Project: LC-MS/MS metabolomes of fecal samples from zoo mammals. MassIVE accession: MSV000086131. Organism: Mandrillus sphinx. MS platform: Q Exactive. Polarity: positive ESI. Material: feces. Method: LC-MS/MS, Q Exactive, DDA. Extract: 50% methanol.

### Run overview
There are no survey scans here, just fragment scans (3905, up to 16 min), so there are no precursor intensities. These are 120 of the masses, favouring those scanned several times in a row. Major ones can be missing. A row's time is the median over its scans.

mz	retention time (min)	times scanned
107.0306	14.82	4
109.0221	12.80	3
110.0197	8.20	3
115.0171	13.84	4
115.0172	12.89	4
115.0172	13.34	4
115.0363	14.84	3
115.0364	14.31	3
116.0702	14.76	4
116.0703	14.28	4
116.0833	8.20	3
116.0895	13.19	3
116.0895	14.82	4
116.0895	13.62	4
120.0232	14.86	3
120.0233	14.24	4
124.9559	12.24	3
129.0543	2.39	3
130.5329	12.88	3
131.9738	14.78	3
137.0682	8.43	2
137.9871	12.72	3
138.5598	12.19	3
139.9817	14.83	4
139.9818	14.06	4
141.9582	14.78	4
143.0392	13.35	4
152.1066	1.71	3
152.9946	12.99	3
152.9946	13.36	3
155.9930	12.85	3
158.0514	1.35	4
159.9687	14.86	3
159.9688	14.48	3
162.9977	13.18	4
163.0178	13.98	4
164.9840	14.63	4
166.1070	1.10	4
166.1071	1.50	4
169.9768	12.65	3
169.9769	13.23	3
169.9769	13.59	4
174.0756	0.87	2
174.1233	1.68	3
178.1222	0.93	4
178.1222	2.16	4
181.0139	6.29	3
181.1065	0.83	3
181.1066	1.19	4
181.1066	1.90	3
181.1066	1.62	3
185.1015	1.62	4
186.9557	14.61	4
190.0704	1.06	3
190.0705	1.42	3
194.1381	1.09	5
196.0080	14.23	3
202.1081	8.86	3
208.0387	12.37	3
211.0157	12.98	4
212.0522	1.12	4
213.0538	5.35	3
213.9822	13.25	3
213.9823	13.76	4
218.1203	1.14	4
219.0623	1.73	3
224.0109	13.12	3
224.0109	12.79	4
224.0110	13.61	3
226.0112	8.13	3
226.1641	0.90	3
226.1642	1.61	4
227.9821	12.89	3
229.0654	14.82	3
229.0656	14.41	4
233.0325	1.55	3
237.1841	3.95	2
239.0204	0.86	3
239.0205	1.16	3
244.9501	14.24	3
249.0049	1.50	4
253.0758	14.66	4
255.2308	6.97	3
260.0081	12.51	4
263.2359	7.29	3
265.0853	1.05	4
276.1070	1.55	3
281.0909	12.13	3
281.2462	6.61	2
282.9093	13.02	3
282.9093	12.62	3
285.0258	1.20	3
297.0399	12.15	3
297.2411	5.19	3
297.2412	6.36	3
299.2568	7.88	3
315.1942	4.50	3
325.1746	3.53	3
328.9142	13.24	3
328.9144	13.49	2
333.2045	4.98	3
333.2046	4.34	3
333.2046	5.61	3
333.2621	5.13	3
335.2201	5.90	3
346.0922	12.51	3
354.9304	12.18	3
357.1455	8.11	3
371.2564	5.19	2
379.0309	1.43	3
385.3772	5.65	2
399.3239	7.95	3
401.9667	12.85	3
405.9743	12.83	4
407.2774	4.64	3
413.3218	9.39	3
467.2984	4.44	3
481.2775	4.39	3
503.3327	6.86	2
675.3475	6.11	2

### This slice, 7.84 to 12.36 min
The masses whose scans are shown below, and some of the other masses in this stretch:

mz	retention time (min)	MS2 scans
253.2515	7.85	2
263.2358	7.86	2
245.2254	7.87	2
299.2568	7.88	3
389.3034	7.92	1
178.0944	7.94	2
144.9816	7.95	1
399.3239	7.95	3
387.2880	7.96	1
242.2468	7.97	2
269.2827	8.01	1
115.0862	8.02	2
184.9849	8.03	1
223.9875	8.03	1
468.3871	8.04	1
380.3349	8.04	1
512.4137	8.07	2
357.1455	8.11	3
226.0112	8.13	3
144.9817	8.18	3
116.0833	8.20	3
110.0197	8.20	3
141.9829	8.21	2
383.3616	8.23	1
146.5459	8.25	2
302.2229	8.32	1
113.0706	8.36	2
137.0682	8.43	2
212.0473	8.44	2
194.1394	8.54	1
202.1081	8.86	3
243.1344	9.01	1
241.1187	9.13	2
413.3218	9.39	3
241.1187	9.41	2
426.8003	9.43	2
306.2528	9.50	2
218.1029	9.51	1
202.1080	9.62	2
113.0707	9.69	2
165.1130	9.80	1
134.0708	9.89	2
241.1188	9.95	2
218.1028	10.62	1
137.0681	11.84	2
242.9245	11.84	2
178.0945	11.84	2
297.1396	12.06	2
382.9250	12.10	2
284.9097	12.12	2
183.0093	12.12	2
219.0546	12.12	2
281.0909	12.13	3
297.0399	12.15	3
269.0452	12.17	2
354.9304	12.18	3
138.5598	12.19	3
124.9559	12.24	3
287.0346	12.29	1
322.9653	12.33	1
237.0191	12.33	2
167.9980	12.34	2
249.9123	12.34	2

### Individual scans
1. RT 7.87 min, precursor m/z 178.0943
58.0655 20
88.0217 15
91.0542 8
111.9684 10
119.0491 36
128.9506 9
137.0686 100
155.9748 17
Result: Small ions: 58.0655 C3H8N+.

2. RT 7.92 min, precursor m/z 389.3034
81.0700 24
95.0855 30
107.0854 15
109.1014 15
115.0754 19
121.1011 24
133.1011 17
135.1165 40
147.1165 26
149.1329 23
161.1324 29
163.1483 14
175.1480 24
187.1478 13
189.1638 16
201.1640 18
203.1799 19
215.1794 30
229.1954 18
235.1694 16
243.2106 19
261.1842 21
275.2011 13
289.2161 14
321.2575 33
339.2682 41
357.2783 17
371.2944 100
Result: Ion formula C25H41O3+; adduct and structure open. (p = 1.00). Class: Steroids and steroid derivatives.
Chance of each structure for C25H42O4 [M+H-H2O]+:
Methyl Deoxycholate, COC(=O)CCC(C)C1CCC2C3CCC4CC(O)CCC4(C)C3CC(O)C12C 23%
COC1CCC2(C)C(CCC3C2CC(O)C2(C)C(C(C)CCC(=O)O)CCC32)C1 3%
not listed 74%
Peak formulas, by exact mass:
81.0700: C6H9+
95.0855: C7H11+
107.0854: C8H11+
109.1014: C8H13+
115.0754: C6H11O2+
121.1011: C9H13+
133.1011: C10H13+
135.1165: C10H15+
147.1165: C11H15+
149.1329: C11H17+
161.1324: C12H17+
163.1483: C12H19+
175.1480: C13H19+
187.1478: C14H19+
189.1638: C14H21+
201.1640: C15H21+
203.1799: C15H23+
215.1794: C16H23+
229.1954: C17H25+
235.1694: C15H23O2+
243.2106: C18H27+
261.1842: C17H25O2+
275.2011: C18H27O2+
289.2161: C19H29O2+
321.2575: C24H33+
339.2682: C24H35O+
357.2783: C24H37O2+ (CH4O lost)
371.2944: C25H39O2+ (H2O lost)

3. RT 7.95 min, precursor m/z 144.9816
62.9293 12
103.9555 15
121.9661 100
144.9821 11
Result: Likely inorganic or metal-containing ion. (p = 0.80)

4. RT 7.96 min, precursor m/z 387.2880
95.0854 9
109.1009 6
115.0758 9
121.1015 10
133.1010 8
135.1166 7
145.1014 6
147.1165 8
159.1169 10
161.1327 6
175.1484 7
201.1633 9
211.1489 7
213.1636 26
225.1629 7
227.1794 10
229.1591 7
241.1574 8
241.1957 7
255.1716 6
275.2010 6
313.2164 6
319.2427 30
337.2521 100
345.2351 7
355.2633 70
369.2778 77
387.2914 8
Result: Tentatively Cholic Acid, Methyl Ester, COC(=O)CCC(C)C1CCC2C3C(O)CC4CC(O)CCC4(C)C3CC(O)C12C or a related isomer (C25H42O5, [M+H-2H2O]+). (p = 0.51). Class: Steroids and steroid derivatives.
Peak formulas, by exact mass:
95.0854: C7H11+
109.1009: C8H13+
115.0758: C6H11O2+
121.1015: C9H13+
133.1010: C10H13+
135.1166: C10H15+
145.1014: C11H13+
147.1165: C11H15+
159.1169: C12H15+
161.1327: C12H17+
175.1484: C13H19+
201.1633: C15H21+
211.1489: C16H19+
213.1636: C16H21+
225.1629: C17H21+
227.1794: C17H23+
229.1591: C16H21O+
241.1957: C18H25+
275.2010: C18H27O2+
313.2164: C21H29O2+ (C4H10O lost)
319.2427: C24H31+
337.2521: C24H33O+
355.2633: C24H35O2+ (CH4O lost)
369.2778: C25H37O2+ (H2O lost)
387.2914: C25H39O3+ (precursor)

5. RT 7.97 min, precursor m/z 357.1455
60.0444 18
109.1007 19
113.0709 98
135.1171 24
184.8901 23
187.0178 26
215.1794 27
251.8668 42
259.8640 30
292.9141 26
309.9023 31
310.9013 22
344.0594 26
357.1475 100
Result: Small ions: 135.1171 C10H15+, 113.0709 C5H9N2O+, 109.1007 C8H13+, 60.0444 C2H6NO+.

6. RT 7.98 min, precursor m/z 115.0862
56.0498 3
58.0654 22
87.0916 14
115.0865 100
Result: Ion C5H11N2O+, likely [M+H]+ of C5H10N2O; structure open. (p = 0.90).
Chance of each structure for C5H10N2O [M+H]+:
1,3-Dimethyl-2-imidazolidinone, CN1CCN(C)C1=O 34%
1-methylpiperazin-2-one, CN1CCNCC1=O 7%
not listed 59%
Peak formulas, by exact mass:
56.0498: C3H6N+ (C2H5NO lost)
58.0654: C3H8N+ (C2H3NO lost)
87.0916: C4H11N2+ (CO lost)
115.0865: C5H11N2O+ (precursor)

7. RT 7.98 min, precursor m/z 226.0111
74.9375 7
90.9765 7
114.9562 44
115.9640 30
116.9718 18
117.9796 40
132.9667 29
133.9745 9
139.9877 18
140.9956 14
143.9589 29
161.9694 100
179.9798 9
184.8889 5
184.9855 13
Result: Likely inorganic or metal-containing ion. (p = 0.80)

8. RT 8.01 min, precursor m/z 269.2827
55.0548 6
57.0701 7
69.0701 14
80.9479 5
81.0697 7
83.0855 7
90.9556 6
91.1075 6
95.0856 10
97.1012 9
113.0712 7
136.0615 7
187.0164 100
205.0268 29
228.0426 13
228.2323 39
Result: Best ion formula, uncertain: C18H37O+. This spectrum alone may not be enough to confirm it. Much of the strong signal is not assigned to this ion.

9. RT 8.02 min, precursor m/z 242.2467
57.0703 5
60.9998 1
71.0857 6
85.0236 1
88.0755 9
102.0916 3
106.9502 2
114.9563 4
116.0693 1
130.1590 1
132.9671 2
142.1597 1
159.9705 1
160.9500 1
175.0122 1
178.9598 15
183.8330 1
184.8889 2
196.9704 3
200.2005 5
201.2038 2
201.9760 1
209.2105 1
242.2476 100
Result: Ion C15H32NO+, likely [M+H]+ of C15H31NO; structure open.

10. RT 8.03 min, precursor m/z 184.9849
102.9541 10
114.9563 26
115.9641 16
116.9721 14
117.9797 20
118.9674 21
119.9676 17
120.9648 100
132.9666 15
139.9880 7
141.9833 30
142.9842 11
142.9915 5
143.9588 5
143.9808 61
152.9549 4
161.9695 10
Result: Likely inorganic or metal-containing ion. (p = 0.80)

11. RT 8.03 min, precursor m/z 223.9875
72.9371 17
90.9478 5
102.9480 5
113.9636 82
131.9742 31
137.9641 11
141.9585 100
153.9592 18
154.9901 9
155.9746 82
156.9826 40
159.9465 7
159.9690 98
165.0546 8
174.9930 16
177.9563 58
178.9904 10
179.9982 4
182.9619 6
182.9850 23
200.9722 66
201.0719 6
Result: Likely inorganic or metal-containing ion. (p = 0.80)

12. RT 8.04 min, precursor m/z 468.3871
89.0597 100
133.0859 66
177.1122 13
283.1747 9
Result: Ion C24H54NO7+, likely [M+NH4]+ of C24H50O7; structure open. (p = 0.89). Class: Organooxygen compounds.
Chance of each structure for C24H50O7 [M+NH4]+:
Hexaethylene glycol monododecyl ether, CCCCCCCCCCCCOCCOCCOCCOCCOCCOCCO 15%
CCCCCCCCCCC(C)OCCOCCOCCOCCOCCOCCO (in silico) 5%
CCCCCCCC(CCCC)OCCOCCOCCOCCOCCOCCO 4%
not listed 76%
Peak formulas, by exact mass:
283.1747: C12H27O7+

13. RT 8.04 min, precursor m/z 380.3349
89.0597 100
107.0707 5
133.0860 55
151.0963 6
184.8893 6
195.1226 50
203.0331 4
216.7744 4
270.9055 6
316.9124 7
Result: Tentatively 3,6,9,12-Tetraoxatetracosan-1-ol, CCCCCCCCCCCCOCCOCCOCCOCCO or a related isomer (C20H42O5, [M+NH4]+). (p = 0.68). Class: Organooxygen compounds.
Peak formulas, by exact mass:
107.0707: C4H11O3+
151.0963: C6H15O4+
195.1226: C8H19O5+

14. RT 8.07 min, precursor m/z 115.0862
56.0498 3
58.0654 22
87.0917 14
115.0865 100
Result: Ion C5H11N2O+, likely [M+H]+ of C5H10N2O; structure open. (p = 0.90).
Chance of each structure for C5H10N2O [M+H]+:
1,3-Dimethyl-2-imidazolidinone, CN1CCN(C)C1=O 34%
1-methylpiperazin-2-one, CN1CCNCC1=O 7%
not listed 59%
Peak formulas, by exact mass:
56.0498: C3H6N+ (C2H5NO lost)
58.0654: C3H8N+ (C2H3NO lost)
87.0917: C4H11N2+ (CO lost)
115.0865: C5H11N2O+ (precursor)

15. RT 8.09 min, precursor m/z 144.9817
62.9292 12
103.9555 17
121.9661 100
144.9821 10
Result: Likely inorganic or metal-containing ion. (p = 0.80)

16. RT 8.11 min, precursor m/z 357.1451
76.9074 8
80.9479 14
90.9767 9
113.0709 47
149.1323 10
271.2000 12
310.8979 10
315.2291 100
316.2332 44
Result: Small ions: 149.1323 C11H17+, 113.0709 C5H9N2O+.

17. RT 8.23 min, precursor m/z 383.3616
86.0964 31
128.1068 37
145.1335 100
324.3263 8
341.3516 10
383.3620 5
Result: Ion C23H47N2O2+, likely [M+H]+ of C23H46N2O2; structure open. (p = 0.99).
Chance of each structure for C23H46N2O2 [M+H]+:
CCCCCCCCCCCCCCCC(=O)NCCCCCNC(C)=O (in silico) 19%
not listed 81%
Peak formulas, by exact mass:
86.0964: C5H12N+
128.1068: C7H14NO+
145.1335: C7H17N2O+
324.3263: C21H42NO+ (C2H5NO lost)
341.3516: C21H45N2O+ (C2H2O lost)
383.3620: C23H47N2O2+ (precursor)

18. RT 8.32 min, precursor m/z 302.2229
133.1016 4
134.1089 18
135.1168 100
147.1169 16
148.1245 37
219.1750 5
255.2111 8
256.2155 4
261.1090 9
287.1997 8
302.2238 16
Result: Small ions: 147.1169 C11H15+, 135.1168 C10H15+. Tentative formulas, best first: C16H33NO2P+, score 0.50.

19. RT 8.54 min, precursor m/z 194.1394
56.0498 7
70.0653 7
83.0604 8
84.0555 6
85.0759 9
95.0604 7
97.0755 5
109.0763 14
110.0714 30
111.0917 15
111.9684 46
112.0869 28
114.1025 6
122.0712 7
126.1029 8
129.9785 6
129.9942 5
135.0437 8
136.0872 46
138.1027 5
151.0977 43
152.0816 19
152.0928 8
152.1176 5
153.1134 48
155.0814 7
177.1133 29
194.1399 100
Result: Ion formula C9H16N5+; adduct and structure open. (p = 1.00).
Peak formulas, by exact mass:
56.0498: C3H6N+
70.0653: C4H8N+
83.0604: C4H7N2+
84.0555: C3H6N3+
85.0759: C4H9N2+
95.0604: C5H7N2+ (C4H9N3 lost)
97.0755: C5H9N2+ (C4H7N3 lost)
109.0763: C6H9N2+ (C3H7N3 lost)
110.0714: C5H8N3+ (C4H8N2 lost)
111.0917: C6H11N2+ (C3H5N3 lost)
112.0869: C5H10N3+ (C4H6N2 lost)
114.1025: C5H12N3+ (C4H4N2 lost)
122.0712: C6H8N3+ (C3H8N2 lost)
126.1029: C6H12N3+ (C3H4N2 lost)
136.0872: C7H10N3+ (C2H6N2 lost)
138.1027: C7H12N3+ (C2H4N2 lost)
151.0977: C7H11N4+ (C2H5N lost)
152.0928: C6H10N5+ (C3H6 lost)
152.1176: C8H14N3+ (CH2N2 lost)
153.1134: C7H13N4+ (C2H3N lost)
194.1399: C9H16N5+ (precursor)

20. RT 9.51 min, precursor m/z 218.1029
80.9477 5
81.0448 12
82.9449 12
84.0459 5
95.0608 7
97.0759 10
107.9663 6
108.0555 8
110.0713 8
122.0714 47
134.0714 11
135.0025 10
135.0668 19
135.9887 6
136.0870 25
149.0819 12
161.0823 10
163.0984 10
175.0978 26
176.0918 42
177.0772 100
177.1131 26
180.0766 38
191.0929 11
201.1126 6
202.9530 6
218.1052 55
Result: Mass differences fit HCN to 191.0929, HNCO to 175.0978. Small ions: 161.0823 C8H9N4+, 149.0819 C7H9N4+, 136.0870 C7H10N3+, 135.0668 C6H7N4+, 134.0714 C7H8N3+, 122.0714 C6H8N3+, 110.0713 C5H8N3+, 108.0555 C5H6N3+, 97.0759 C5H9N2+, 95.0608 C5H7N2+, 81.0448 C4H5N2+.

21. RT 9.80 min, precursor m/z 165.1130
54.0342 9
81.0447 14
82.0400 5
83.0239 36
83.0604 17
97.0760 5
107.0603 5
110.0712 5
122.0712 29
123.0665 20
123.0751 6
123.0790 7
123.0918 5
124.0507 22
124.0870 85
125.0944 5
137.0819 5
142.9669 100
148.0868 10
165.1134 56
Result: Best ion formula, uncertain: C8H13N4+. (p = 0.69).
Peak formulas, by exact mass:
54.0342: C3H4N+
81.0447: C4H5N2+ (C4H8N2 lost)
82.0400: C3H4N3+ (C5H9N lost)
83.0604: C4H7N2+ (C4H6N2 lost)
97.0760: C5H9N2+ (C3H4N2 lost)
107.0603: C6H7N2+ (C2H6N2 lost)
110.0712: C5H8N3+ (C3H5N lost)
122.0712: C6H8N3+ (C2H5N lost)
123.0665: C5H7N4+ (C3H6 lost)
123.0918: C7H11N2+ (CH2N2 lost)
124.0870: C6H10N3+ (C2H3N lost)
137.0819: C6H9N4+ (C2H4 lost)
148.0868: C8H10N3+ (NH3 lost)
165.1134: C8H13N4+ (precursor)

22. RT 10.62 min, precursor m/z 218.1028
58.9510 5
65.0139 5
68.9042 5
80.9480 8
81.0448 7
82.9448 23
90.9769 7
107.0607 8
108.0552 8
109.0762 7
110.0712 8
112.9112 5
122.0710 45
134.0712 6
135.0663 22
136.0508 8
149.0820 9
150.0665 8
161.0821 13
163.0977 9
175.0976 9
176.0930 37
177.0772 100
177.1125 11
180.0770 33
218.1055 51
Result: Mass differences fit C2H2O to 176.0930. Tentative formulas, best first: C10H12N5O+, score 0.76. Assuming C10H12N5O+: assigned product ions: 177.0772 C8H9N4O+, 176.0930 C8H10N5+, 175.0976 C9H11N4+, 163.0977 C8H11N4+, 161.0821 C8H9N4+, 150.0665 C7H8N3O+, 149.0820 C7H9N4+, 136.0508 C6H6N3O+, 135.0663 C6H7N4+, 134.0712 C7H8N3+, 122.0710 C6H8N3+, 110.0712 C5H8N3+, 109.0762 C6H9N2+, 108.0552 C5H6N3+, 107.0607 C6H7N2+, 81.0448 C4H5N2+, 65.0139 C3HN2+.

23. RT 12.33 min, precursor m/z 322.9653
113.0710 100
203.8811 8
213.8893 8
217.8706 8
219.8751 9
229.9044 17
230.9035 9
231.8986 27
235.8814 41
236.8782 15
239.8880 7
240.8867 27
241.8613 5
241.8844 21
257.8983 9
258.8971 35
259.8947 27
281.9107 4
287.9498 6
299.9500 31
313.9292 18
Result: Likely inorganic or metal-containing ion. (p = 0.65)

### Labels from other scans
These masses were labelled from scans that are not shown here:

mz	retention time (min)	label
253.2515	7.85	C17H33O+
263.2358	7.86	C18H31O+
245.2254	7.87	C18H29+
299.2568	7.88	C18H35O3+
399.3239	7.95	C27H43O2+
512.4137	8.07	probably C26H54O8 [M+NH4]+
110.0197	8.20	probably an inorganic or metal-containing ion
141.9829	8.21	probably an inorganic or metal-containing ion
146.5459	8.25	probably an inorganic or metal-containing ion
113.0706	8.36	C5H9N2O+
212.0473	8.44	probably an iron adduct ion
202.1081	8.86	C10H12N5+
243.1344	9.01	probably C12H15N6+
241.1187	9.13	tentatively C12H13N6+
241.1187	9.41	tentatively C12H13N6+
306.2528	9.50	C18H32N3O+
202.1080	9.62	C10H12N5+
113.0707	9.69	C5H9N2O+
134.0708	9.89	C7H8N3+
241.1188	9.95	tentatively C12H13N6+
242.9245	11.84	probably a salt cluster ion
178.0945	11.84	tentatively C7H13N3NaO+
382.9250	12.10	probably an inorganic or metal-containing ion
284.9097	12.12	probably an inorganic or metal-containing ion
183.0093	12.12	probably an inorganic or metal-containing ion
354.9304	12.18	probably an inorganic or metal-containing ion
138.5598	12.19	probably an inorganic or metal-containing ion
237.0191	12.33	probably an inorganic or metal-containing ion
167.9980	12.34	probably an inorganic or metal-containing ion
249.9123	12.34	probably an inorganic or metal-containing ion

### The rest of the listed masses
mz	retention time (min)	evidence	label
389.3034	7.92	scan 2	C25H41O3+
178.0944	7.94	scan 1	no label
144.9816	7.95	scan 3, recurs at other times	probably an inorganic or metal-containing ion (perhaps background, or a peak's tail)
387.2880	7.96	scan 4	tentatively Cholic Acid, Methyl Ester or an isomer, C25H42O5 [M+H-2H2O]+
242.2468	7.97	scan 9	probably C15H31NO [M+H]+
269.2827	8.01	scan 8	tentatively C18H37O+ (the spectrum may be mixed)
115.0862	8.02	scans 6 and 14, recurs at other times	probably C5H10N2O [M+H]+ (perhaps background, or a peak's tail)
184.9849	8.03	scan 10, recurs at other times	probably an inorganic or metal-containing ion (perhaps background, or a peak's tail)
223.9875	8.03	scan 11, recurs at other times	probably an inorganic or metal-containing ion (perhaps background, or a peak's tail)
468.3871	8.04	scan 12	probably C24H50O7 [M+NH4]+
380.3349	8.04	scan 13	tentatively 3,6,9,12-Tetraoxatetracosan-1-ol or an isomer, C20H42O5 [M+NH4]+, usually a lab contaminant
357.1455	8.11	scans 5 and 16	no label
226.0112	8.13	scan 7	probably an inorganic or metal-containing ion
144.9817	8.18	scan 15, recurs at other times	probably an inorganic or metal-containing ion (perhaps background, or a peak's tail)
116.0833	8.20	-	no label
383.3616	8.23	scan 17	probably C23H46N2O2 [M+H]+
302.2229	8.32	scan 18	no label
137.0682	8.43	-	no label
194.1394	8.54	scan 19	C9H16N5+
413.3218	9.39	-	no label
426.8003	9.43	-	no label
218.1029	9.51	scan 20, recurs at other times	no label (perhaps background, or a peak's tail)
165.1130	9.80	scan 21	tentatively C8H13N4+
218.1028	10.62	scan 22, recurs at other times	no label (perhaps background, or a peak's tail)
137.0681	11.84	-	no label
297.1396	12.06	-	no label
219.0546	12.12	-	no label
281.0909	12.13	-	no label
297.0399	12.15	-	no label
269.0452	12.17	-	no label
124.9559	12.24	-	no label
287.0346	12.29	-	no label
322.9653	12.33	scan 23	probably an inorganic or metal-containing ion